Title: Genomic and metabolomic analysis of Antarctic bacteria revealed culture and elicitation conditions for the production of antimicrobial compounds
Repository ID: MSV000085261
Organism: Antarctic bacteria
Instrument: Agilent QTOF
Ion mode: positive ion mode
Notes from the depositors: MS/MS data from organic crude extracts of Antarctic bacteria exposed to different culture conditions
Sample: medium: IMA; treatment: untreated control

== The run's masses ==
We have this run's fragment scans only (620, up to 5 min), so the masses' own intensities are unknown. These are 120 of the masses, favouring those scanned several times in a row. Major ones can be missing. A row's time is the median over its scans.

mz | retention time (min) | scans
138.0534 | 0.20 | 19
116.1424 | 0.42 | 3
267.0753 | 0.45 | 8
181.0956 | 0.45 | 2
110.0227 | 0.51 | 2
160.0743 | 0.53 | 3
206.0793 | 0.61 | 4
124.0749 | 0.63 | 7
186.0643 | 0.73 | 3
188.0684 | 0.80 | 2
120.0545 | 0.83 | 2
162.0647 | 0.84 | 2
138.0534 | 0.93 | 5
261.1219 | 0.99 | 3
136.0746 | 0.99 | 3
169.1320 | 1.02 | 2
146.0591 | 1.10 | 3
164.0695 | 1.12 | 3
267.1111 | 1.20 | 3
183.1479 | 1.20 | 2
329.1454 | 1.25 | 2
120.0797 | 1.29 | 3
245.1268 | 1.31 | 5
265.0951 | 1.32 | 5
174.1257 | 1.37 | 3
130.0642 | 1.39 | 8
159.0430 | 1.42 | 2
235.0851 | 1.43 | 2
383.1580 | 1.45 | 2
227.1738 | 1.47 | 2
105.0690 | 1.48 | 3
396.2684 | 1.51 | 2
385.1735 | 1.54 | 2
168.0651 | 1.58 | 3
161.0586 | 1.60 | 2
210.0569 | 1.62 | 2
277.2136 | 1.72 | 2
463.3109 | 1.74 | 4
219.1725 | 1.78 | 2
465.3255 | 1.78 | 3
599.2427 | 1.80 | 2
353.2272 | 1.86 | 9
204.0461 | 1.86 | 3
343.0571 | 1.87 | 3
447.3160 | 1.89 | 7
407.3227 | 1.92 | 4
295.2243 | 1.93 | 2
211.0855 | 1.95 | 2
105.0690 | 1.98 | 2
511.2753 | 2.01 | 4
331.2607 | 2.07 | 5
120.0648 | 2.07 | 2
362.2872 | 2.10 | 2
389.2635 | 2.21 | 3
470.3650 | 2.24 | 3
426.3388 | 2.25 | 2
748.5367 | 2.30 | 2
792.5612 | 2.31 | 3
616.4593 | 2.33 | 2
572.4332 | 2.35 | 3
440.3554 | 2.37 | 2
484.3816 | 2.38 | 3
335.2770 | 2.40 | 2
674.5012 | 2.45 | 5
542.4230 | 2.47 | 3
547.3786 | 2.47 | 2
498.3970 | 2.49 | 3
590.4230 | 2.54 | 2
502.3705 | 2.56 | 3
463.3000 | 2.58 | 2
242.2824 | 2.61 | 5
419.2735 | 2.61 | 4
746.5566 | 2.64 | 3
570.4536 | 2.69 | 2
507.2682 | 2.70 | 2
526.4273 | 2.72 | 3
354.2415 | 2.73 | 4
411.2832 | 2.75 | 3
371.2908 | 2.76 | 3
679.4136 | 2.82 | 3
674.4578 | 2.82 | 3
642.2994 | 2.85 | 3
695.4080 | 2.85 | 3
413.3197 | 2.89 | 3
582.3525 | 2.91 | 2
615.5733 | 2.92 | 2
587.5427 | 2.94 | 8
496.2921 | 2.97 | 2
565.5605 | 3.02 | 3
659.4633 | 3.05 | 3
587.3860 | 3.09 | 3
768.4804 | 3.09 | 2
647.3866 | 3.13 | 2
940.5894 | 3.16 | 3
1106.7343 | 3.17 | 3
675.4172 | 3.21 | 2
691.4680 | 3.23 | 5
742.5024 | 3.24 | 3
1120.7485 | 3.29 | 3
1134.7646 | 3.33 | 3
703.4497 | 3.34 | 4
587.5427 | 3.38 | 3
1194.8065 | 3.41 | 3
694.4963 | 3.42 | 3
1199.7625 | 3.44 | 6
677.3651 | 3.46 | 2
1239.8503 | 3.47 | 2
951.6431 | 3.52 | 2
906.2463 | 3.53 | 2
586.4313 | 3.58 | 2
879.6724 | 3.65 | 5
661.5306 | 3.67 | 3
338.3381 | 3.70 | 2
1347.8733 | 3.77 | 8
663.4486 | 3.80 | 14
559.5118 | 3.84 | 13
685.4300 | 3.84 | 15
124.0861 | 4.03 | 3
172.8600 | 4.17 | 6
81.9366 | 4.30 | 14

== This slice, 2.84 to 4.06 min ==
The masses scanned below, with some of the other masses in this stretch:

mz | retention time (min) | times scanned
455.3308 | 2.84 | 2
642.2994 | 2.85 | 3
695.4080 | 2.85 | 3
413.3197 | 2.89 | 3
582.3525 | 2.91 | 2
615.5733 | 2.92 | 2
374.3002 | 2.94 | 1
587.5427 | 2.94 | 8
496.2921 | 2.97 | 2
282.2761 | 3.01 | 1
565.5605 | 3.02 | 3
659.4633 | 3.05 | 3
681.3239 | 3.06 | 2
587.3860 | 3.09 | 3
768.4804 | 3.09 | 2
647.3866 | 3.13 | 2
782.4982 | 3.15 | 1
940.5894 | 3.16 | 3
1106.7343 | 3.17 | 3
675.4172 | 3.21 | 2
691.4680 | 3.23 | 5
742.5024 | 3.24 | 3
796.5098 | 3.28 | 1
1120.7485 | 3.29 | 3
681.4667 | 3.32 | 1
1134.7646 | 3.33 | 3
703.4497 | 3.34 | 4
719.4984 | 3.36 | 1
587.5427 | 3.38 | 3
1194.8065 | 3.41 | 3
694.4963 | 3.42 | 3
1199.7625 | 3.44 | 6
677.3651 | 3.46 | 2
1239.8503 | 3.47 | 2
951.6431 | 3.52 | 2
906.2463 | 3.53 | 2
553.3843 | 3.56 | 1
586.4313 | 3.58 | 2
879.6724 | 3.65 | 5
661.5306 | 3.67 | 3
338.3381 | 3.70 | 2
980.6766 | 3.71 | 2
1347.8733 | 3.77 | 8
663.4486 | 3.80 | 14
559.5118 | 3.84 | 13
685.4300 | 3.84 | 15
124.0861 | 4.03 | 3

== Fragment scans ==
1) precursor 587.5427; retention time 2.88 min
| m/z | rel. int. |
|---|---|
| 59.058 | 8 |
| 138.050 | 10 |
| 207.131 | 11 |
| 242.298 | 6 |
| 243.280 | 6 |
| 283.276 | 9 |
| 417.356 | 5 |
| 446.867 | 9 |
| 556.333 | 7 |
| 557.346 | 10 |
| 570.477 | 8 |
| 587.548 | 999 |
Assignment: Composition C36H72N2NaO2+; not identified further. This ion alone may not settle the call.

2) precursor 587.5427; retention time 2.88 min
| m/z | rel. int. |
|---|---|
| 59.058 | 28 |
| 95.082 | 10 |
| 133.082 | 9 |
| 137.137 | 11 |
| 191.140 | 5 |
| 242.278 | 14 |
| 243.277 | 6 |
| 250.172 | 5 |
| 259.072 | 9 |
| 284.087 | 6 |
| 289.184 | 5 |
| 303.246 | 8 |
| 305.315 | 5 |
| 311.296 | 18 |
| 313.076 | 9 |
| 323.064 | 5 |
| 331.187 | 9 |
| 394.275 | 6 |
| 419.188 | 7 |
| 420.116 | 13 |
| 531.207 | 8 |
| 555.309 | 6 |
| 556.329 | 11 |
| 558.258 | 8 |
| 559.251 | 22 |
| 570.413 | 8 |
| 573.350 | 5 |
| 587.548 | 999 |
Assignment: Composition C36H72N2NaO2+; not identified further. This ion alone may not settle the call.

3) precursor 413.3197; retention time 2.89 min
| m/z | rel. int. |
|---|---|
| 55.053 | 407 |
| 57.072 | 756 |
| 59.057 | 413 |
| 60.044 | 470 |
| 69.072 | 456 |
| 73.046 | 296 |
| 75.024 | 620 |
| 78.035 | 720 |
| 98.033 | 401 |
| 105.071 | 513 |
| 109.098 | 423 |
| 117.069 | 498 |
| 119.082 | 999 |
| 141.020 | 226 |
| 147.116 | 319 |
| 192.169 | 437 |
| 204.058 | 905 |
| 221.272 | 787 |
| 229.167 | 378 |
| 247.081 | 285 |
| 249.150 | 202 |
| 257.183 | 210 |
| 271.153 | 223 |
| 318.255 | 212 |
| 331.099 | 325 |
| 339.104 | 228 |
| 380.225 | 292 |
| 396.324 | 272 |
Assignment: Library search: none. Formula: undetermined. Small ions: 60.044 C2H6NO+, 55.053 C4H7+.

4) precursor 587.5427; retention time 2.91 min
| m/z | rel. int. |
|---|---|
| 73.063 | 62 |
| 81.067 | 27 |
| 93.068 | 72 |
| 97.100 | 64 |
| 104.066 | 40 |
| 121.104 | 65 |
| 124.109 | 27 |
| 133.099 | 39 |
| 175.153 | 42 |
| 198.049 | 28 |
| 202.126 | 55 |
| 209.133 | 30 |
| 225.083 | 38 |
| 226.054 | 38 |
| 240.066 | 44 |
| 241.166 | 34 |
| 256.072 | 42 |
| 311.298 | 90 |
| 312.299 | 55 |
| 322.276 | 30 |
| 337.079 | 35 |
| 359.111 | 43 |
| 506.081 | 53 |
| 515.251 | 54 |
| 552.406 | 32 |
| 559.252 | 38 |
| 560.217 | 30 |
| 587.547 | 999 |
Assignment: Ion formula probably C36H72N2NaO2+. This ion alone may not settle the call.

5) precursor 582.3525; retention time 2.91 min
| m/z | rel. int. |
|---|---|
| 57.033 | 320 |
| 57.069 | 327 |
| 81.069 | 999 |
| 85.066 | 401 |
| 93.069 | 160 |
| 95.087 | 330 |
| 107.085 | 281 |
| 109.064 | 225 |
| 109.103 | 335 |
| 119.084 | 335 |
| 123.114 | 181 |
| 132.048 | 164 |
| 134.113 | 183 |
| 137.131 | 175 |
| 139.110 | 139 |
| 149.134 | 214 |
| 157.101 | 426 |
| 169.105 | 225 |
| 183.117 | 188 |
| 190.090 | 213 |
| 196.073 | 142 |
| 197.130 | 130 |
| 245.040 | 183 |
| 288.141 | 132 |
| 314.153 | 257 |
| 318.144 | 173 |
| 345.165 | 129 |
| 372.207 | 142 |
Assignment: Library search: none. Formula: undetermined. Small ions: 157.101 C12H13+, 149.134 C11H17+, 95.087 C7H11+, 85.066 C5H9O+, 57.069 C4H9+, 57.033 C3H5O+.

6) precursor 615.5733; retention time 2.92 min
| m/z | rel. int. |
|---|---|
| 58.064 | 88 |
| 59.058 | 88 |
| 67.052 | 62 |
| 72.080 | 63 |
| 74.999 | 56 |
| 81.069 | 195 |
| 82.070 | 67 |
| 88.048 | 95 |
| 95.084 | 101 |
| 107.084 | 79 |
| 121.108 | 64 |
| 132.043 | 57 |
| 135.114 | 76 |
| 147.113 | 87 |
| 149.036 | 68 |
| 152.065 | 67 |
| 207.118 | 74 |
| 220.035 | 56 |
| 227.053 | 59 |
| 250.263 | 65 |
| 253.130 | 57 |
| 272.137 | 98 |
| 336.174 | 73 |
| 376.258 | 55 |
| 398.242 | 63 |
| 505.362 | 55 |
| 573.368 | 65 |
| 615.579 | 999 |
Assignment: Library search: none. Formula: undetermined. Small ions: 72.080 C4H10N+, 58.064 C3H8N+.

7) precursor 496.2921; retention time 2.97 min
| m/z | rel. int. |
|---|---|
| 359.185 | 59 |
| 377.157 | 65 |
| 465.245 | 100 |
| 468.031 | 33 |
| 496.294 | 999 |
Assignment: Ion formula probably C28H44NNaO3P+. This ion alone may not settle the call.

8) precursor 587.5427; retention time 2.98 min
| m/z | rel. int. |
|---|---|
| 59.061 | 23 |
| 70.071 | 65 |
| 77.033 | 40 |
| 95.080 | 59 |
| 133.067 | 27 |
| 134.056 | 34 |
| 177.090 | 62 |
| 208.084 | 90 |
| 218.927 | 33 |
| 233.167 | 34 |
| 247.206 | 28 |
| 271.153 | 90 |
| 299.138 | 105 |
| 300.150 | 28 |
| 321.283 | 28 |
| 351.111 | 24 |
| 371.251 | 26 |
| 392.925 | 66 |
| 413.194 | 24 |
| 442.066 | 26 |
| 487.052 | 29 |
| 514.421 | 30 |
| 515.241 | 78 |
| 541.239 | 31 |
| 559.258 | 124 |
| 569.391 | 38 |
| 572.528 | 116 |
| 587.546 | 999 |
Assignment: Composition C36H72N2NaO2+; not identified further. This ion alone may not settle the call.

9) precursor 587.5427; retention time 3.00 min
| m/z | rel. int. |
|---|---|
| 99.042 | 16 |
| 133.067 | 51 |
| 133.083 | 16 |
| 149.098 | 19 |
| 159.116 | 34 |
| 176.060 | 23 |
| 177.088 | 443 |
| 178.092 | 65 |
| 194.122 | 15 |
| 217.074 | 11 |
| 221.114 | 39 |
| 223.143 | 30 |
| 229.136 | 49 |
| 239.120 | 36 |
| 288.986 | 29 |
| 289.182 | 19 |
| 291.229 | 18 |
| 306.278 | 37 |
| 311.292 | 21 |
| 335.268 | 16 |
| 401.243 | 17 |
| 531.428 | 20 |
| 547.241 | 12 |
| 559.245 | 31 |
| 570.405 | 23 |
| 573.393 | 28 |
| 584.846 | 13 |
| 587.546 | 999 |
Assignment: Ion formula probably C36H72N2NaO2+. This ion alone may not settle the call. (p = 0.68).
Peak assignments: 159.116 C12H15+ | 177.088 C9H14NaO2+ | 311.292 C20H39O2+ | 587.546 C36H72N2NaO2+ (precursor)

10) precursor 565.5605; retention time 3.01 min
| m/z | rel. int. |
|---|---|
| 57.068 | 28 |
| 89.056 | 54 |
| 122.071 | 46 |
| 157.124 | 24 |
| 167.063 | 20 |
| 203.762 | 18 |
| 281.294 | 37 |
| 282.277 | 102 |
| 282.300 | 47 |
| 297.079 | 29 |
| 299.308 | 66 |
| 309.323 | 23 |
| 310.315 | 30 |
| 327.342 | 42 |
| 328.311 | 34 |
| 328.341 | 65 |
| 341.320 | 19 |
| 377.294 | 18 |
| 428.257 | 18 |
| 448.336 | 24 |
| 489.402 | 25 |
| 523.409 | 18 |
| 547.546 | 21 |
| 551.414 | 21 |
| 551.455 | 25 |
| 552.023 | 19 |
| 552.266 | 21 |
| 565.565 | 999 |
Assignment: Composition C36H73N2O2+; not identified further. A better scan would help confirm this.

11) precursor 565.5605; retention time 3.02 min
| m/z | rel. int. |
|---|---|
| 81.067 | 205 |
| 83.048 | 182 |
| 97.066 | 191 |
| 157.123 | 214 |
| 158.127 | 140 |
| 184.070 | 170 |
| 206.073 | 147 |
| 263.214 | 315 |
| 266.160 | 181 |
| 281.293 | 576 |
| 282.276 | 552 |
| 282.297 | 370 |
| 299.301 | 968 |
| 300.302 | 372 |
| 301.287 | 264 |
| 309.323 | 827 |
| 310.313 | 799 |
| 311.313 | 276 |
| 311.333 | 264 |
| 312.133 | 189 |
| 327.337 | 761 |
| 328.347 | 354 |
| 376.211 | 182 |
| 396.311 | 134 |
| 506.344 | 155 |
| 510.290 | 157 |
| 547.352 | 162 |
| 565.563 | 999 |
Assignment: Composition C36H73N2O2+; not identified further. A better scan would help confirm this. (p = 0.97).
Peak assignments: 83.048 C5H7O+ | 97.066 C6H9O+ | 157.123 C9H17O2+ | 281.293 C18H37N2+ | 282.276 C18H36NO+ | 309.323 C20H41N2+ | 310.313 C20H40NO+ | 311.333 C21H43O+ | 327.337 C20H43N2O+ | 565.563 C36H73N2O2+ (precursor)

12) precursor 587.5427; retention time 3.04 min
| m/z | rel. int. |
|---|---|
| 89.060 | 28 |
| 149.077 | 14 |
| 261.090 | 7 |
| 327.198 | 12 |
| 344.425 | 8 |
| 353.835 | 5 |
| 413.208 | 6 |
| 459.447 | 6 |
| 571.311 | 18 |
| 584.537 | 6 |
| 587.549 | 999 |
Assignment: Ion formula probably C36H72N2NaO2+. This ion alone may not settle the call.

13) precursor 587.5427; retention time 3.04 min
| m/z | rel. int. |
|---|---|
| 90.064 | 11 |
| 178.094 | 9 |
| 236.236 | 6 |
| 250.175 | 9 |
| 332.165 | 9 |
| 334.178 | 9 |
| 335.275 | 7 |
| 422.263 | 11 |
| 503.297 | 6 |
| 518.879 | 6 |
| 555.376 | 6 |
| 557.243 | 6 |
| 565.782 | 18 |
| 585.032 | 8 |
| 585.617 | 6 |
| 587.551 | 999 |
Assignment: Composition C36H72N2NaO2+; not identified further. This ion alone may not settle the call.

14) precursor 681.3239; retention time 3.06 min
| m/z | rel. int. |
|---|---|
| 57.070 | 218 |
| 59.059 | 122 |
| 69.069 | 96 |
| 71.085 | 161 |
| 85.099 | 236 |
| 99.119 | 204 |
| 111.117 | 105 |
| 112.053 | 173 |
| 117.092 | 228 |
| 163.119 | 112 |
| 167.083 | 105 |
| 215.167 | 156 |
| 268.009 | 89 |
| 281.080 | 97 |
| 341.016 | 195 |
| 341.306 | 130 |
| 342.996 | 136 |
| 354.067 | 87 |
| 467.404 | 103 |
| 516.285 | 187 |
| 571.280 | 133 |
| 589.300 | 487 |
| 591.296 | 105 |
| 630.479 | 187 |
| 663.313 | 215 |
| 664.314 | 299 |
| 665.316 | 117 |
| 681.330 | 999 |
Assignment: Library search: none. Formula: undetermined. Precursor loses H2O to 663.313. Small ions: 111.117 C8H15+, 85.099 C6H13+, 71.085 C5H11+, 69.069 C5H9+, 59.059 C2H7N2+, 57.070 C4H9+.

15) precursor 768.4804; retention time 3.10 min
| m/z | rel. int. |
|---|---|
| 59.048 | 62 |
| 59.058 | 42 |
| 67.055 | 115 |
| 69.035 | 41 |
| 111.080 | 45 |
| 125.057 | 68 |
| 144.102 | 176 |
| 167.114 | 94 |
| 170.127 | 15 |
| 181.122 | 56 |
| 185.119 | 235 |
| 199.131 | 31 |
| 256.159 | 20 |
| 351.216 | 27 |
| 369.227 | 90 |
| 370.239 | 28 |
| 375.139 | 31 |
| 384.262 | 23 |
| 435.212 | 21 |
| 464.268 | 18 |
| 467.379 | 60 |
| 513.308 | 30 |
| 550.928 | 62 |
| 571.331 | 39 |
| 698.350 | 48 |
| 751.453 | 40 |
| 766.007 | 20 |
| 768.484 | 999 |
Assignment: Ion formula probably C41H70NO12+. (p = 0.58).
Peak assignments: 59.048 C3H7O+ | 67.055 C5H7+ | 69.035 C4H5O+ | 111.080 C7H11O+ | 181.122 C11H17O2+ | 199.131 C11H19O3+ | 351.216 C20H31O5+ | 369.227 C20H33O6+ | 513.308 C27H45O9+ | 751.453 C41H67O12+ | 768.484 C41H70NO12+ (precursor)

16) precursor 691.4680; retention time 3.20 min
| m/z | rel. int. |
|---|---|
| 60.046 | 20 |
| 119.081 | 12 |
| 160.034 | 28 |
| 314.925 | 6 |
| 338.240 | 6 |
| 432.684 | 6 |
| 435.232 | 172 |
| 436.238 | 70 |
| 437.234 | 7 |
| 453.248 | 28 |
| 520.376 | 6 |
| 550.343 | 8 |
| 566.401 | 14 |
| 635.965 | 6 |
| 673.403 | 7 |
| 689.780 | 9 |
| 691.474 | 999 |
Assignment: Ion formula probably C40H65O9+. What was isolated is the M+2 isotope of that ion. (p = 0.57)

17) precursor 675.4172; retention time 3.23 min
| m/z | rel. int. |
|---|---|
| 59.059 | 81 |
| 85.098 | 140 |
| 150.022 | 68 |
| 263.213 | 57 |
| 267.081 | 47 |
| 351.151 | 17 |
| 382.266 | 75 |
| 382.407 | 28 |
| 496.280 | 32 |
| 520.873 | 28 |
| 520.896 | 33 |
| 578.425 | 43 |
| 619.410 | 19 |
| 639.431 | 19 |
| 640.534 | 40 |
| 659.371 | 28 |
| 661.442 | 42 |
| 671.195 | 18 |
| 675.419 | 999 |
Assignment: Ion formula probably C40H60NaO7+. A better scan would help confirm this.

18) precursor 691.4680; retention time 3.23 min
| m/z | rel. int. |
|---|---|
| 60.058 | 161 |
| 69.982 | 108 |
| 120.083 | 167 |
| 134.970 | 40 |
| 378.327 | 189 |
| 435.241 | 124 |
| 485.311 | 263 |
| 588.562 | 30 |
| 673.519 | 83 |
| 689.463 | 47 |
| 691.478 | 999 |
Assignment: Ion formula probably C40H65O9+. What was isolated is the M+2 isotope of that ion. (p = 0.59)

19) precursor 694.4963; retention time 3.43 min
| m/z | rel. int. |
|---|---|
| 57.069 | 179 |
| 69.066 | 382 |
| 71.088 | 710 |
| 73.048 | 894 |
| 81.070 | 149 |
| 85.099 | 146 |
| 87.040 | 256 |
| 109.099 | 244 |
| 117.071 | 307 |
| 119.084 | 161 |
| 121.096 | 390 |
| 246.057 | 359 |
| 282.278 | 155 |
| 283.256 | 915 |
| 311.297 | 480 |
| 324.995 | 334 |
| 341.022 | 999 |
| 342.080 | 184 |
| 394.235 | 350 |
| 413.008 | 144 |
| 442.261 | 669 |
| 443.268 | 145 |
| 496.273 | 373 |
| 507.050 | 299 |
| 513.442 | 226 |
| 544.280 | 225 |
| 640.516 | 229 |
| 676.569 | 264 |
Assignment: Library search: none. Formula: undetermined. Small ions: 81.070 C6H9+, 57.069 C4H9+.

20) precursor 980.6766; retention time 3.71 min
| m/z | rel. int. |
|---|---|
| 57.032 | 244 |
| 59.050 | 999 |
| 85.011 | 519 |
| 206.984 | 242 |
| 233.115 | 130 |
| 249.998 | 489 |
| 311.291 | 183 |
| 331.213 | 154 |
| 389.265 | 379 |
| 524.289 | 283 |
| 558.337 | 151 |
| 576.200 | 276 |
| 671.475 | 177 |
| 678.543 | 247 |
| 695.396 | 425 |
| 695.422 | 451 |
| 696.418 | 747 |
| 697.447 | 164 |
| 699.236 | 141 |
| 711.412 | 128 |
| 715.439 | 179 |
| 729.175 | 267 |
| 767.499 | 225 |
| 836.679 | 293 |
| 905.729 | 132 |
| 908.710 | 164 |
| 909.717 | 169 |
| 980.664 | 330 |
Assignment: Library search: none. Formula: undetermined. Small ions: 59.050 C3H7O+, 57.032 C3H5O+.

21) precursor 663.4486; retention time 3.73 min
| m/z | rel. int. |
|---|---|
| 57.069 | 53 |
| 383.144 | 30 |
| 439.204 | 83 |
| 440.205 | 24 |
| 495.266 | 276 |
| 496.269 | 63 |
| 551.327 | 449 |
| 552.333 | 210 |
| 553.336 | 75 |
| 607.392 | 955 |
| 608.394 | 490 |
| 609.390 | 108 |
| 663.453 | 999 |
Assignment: Neutral formula C42H63O4P ([M+H]+); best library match Tris(2,4-di-tert-butylphenyl)phosphate, SMILES CC(C)(C)c1ccc(OP(=O)(Oc2ccc(C(C)(C)C)cc2C(C)(C)C)Oc2ccc(C(C)(C)C)cc2C(C)(C)C)c(C(C)(C)C)c1.
Peak assignments: 439.204 C26H32O4P+ | 495.266 C30H40O4P+ | 551.327 C34H48O4P+ | 607.392 C38H56O4P+ | 663.453 C42H64O4P+ (precursor)

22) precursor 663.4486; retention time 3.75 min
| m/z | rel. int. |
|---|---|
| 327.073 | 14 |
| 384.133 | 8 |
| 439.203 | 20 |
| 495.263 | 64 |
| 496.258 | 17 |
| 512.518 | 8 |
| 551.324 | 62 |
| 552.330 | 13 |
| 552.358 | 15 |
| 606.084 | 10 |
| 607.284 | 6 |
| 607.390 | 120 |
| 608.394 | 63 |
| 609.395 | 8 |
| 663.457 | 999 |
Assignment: [M+H]+ of C42H63O4P. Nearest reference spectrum Tris(2,4-di-tert-butylphenyl)phosphate, CC(C)(C)c1ccc(OP(=O)(Oc2ccc(C(C)(C)C)cc2C(C)(C)C)Oc2ccc(C(C)(C)C)cc2C(C)(C)C)c(C(C)(C)C)c1; the fit is partial, so an isomer is as likely. Class: Organic phosphoric acids and derivatives.
Peak assignments: 439.203 C26H32O4P+ | 495.263 C30H40O4P+ | 551.324 C34H48O4P+ | 607.390 C38H56O4P+ | 663.457 C42H64O4P+ (precursor)

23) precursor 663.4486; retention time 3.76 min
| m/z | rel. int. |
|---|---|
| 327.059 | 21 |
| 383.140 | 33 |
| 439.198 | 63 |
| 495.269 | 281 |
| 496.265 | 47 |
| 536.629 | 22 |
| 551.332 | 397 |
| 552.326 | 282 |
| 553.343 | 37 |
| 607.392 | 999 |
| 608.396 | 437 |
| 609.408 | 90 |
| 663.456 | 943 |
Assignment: Tris(2,4-di-tert-butylphenyl)phosphate, C42H63O4P, [M+H]+, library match (level 2). SMILES c1c(C(C)(C)C)ccc(OP(=O)(Oc2ccc(C(C)(C)C)cc2C(C)(C)C)Oc2ccc(C(C)(C)C)cc2C(C)(C)C)c1C(C)(C)C A positional isomer or stereoisomer could give the same spectrum.
Peak assignments: 383.140 C22H24O4P+ | 495.269 C30H40O4P+ | 551.332 C34H48O4P+ | 607.392 C38H56O4P+ | 663.456 C42H64O4P+ (precursor)

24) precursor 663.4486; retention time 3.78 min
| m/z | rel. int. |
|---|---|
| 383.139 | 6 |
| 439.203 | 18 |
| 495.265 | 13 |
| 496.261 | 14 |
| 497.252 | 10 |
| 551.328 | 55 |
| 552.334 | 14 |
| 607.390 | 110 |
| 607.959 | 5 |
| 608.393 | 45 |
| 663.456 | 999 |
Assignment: Tentative: Tris(2,4-di-tert-butylphenyl)phosphate (C42H63O4P, [M+H]+), CC(C)(C)c1ccc(OP(=O)(Oc2ccc(C(C)(C)C)cc2C(C)(C)C)Oc2ccc(C(C)(C)C)cc2C(C)(C)C)c(C(C)(C)C)c1, or a close isomer. Belongs to Organic acids and derivatives / Organic phosphoric acids and derivatives.
Peak assignments: 383.139 C22H24O4P+ | 439.203 C26H32O4P+ | 495.265 C30H40O4P+ | 551.328 C34H48O4P+ | 607.390 C38H56O4P+ | 663.456 C42H64O4P+ (precursor)

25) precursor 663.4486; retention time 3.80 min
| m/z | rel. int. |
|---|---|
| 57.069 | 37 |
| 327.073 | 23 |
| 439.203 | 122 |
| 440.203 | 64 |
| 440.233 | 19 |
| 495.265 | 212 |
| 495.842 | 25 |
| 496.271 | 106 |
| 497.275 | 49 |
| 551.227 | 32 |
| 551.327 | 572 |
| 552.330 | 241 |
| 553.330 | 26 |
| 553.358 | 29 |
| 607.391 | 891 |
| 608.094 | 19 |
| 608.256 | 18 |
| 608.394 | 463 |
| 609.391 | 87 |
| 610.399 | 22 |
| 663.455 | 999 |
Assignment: Putatively Tris(2,4-di-tert-butylphenyl)phosphate (C42H63O4P, [M+H]+): CC(C)(C)c1cc(C(C)(C)C)ccc1OP(=O)(Oc1ccc(C(C)(C)C)cc1C(C)(C)C)Oc1ccc(C(C)(C)C)cc1C(C)(C)C A positional isomer or stereoisomer could give the same spectrum. (Organic phosphoric acids and derivatives).
Peak assignments: 439.203 C26H32O4P+ | 495.265 C30H40O4P+ | 551.327 C34H48O4P+ | 607.391 C38H56O4P+ | 663.455 C42H64O4P+ (precursor)

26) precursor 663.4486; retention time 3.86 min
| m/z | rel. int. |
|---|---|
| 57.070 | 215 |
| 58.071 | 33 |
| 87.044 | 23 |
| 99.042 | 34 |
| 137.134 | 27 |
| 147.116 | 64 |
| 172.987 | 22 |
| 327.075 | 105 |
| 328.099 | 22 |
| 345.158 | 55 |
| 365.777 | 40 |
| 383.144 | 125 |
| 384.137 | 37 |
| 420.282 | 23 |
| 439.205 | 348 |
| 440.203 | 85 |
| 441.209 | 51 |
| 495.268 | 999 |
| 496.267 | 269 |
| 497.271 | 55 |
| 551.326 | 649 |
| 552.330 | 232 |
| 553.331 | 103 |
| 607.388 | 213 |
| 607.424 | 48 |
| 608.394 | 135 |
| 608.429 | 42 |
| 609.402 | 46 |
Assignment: Putatively Tris(2,4-di-tert-butylphenyl)phosphate (C42H63O4P, [M+H]+): CC(C)(C)c1ccc(OP(=O)(Oc2ccc(C(C)(C)C)cc2C(C)(C)C)Oc2ccc(C(C)(C)C)cc2C(C)(C)C)c(C(C)(C)C)c1.
Peak assignments: 327.075 C18H16O4P+ | 439.205 C26H32O4P+ | 495.268 C30H40O4P+ | 551.326 C34H48O4P+ | 607.388 C38H56O4P+ | 609.402 C38H58O4P+

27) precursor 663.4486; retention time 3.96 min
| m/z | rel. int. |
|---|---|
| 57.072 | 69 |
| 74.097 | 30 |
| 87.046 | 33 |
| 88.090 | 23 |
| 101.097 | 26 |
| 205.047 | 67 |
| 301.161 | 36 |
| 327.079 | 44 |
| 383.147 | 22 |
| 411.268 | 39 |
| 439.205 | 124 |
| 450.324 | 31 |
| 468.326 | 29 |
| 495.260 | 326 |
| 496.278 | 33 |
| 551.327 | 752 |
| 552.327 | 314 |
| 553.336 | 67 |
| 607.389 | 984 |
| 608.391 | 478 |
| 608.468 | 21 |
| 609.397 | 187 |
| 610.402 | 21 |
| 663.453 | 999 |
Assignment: Neutral formula C42H63O4P ([M+H]+); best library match Tris(2,4-di-tert-butylphenyl)phosphate, SMILES CC(C)(C)c1ccc(OP(=O)(Oc2ccc(C(C)(C)C)cc2C(C)(C)C)Oc2ccc(C(C)(C)C)cc2C(C)(C)C)c(C(C)(C)C)c1. No standard was run, so an isomer is possible. Belongs to Organic acids and derivatives > Organic phosphoric acids and derivatives.
Peak assignments: 439.205 C26H32O4P+ | 551.327 C34H48O4P+ | 607.389 C38H56O4P+ | 663.453 C42H64O4P+ (precursor)

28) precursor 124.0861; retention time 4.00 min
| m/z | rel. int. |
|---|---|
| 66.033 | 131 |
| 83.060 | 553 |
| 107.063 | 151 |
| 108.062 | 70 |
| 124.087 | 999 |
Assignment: Composition C6H10N3+; not identified further. (p = 1.00).
Peak assignments: 66.033 C4H4N+ | 83.060 C4H7N2+ | 124.087 C6H10N3+ (precursor)

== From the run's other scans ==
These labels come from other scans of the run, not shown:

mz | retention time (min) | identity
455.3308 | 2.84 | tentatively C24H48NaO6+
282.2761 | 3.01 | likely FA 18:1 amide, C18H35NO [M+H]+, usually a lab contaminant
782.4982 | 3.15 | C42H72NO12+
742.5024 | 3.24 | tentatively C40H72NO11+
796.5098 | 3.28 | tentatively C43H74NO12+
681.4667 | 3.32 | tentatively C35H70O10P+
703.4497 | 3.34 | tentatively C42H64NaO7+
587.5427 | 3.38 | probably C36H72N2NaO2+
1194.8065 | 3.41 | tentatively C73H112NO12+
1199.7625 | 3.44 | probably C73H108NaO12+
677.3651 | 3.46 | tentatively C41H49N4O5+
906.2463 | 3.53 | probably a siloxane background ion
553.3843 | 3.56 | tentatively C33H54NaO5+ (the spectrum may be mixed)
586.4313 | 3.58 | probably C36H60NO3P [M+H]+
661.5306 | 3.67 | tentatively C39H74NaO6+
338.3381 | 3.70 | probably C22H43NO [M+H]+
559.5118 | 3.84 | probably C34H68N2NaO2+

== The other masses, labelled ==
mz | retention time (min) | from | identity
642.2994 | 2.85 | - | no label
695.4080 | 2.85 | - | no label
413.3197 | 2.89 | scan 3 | no label
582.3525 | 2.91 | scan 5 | no label
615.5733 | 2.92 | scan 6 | no label
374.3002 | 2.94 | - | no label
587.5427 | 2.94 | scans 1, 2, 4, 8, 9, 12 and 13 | probably C36H72N2NaO2+
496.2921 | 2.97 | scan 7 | tentatively C28H44NNaO3P+
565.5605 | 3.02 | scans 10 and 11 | probably C36H73N2O2+
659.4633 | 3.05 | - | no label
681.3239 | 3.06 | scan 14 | no label
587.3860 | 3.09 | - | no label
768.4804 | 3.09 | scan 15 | tentatively C41H70NO12+
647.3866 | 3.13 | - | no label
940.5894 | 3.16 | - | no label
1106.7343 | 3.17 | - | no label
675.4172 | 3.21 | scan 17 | tentatively C40H60NaO7+
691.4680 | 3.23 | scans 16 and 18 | perhaps an isotope peak of C40H65O9+
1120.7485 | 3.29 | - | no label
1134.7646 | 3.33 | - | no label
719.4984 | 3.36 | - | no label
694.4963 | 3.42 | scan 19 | no label
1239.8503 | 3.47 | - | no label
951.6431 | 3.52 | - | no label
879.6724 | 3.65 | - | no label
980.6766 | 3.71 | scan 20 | no label
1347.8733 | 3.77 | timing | probably [2M+Na]+ of the molecule that gives 663.4486 (putatively Tris(2,4-di-tert-butylphenyl)phosphate), usually a lab contaminant
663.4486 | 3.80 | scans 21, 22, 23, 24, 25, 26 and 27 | putatively Tris(2,4-di-tert-butylphenyl)phosphate, C42H63O4P [M+H]+, usually a lab contaminant
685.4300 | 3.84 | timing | probably [M+Na]+ of the molecule that gives 663.4486 (putatively Tris(2,4-di-tert-butylphenyl)phosphate), usually a lab contaminant
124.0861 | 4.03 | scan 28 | C6H10N3+

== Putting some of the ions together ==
- At 3.80 min, 3 masses probably come from one molecule, putatively Tris(2,4-di-tert-butylphenyl)phosphate (C42H63O4P), usually a lab contaminant: 663.4486 [M+H]+, 685.4300 [M+Na]+ and 1347.8733 [2M+Na]+.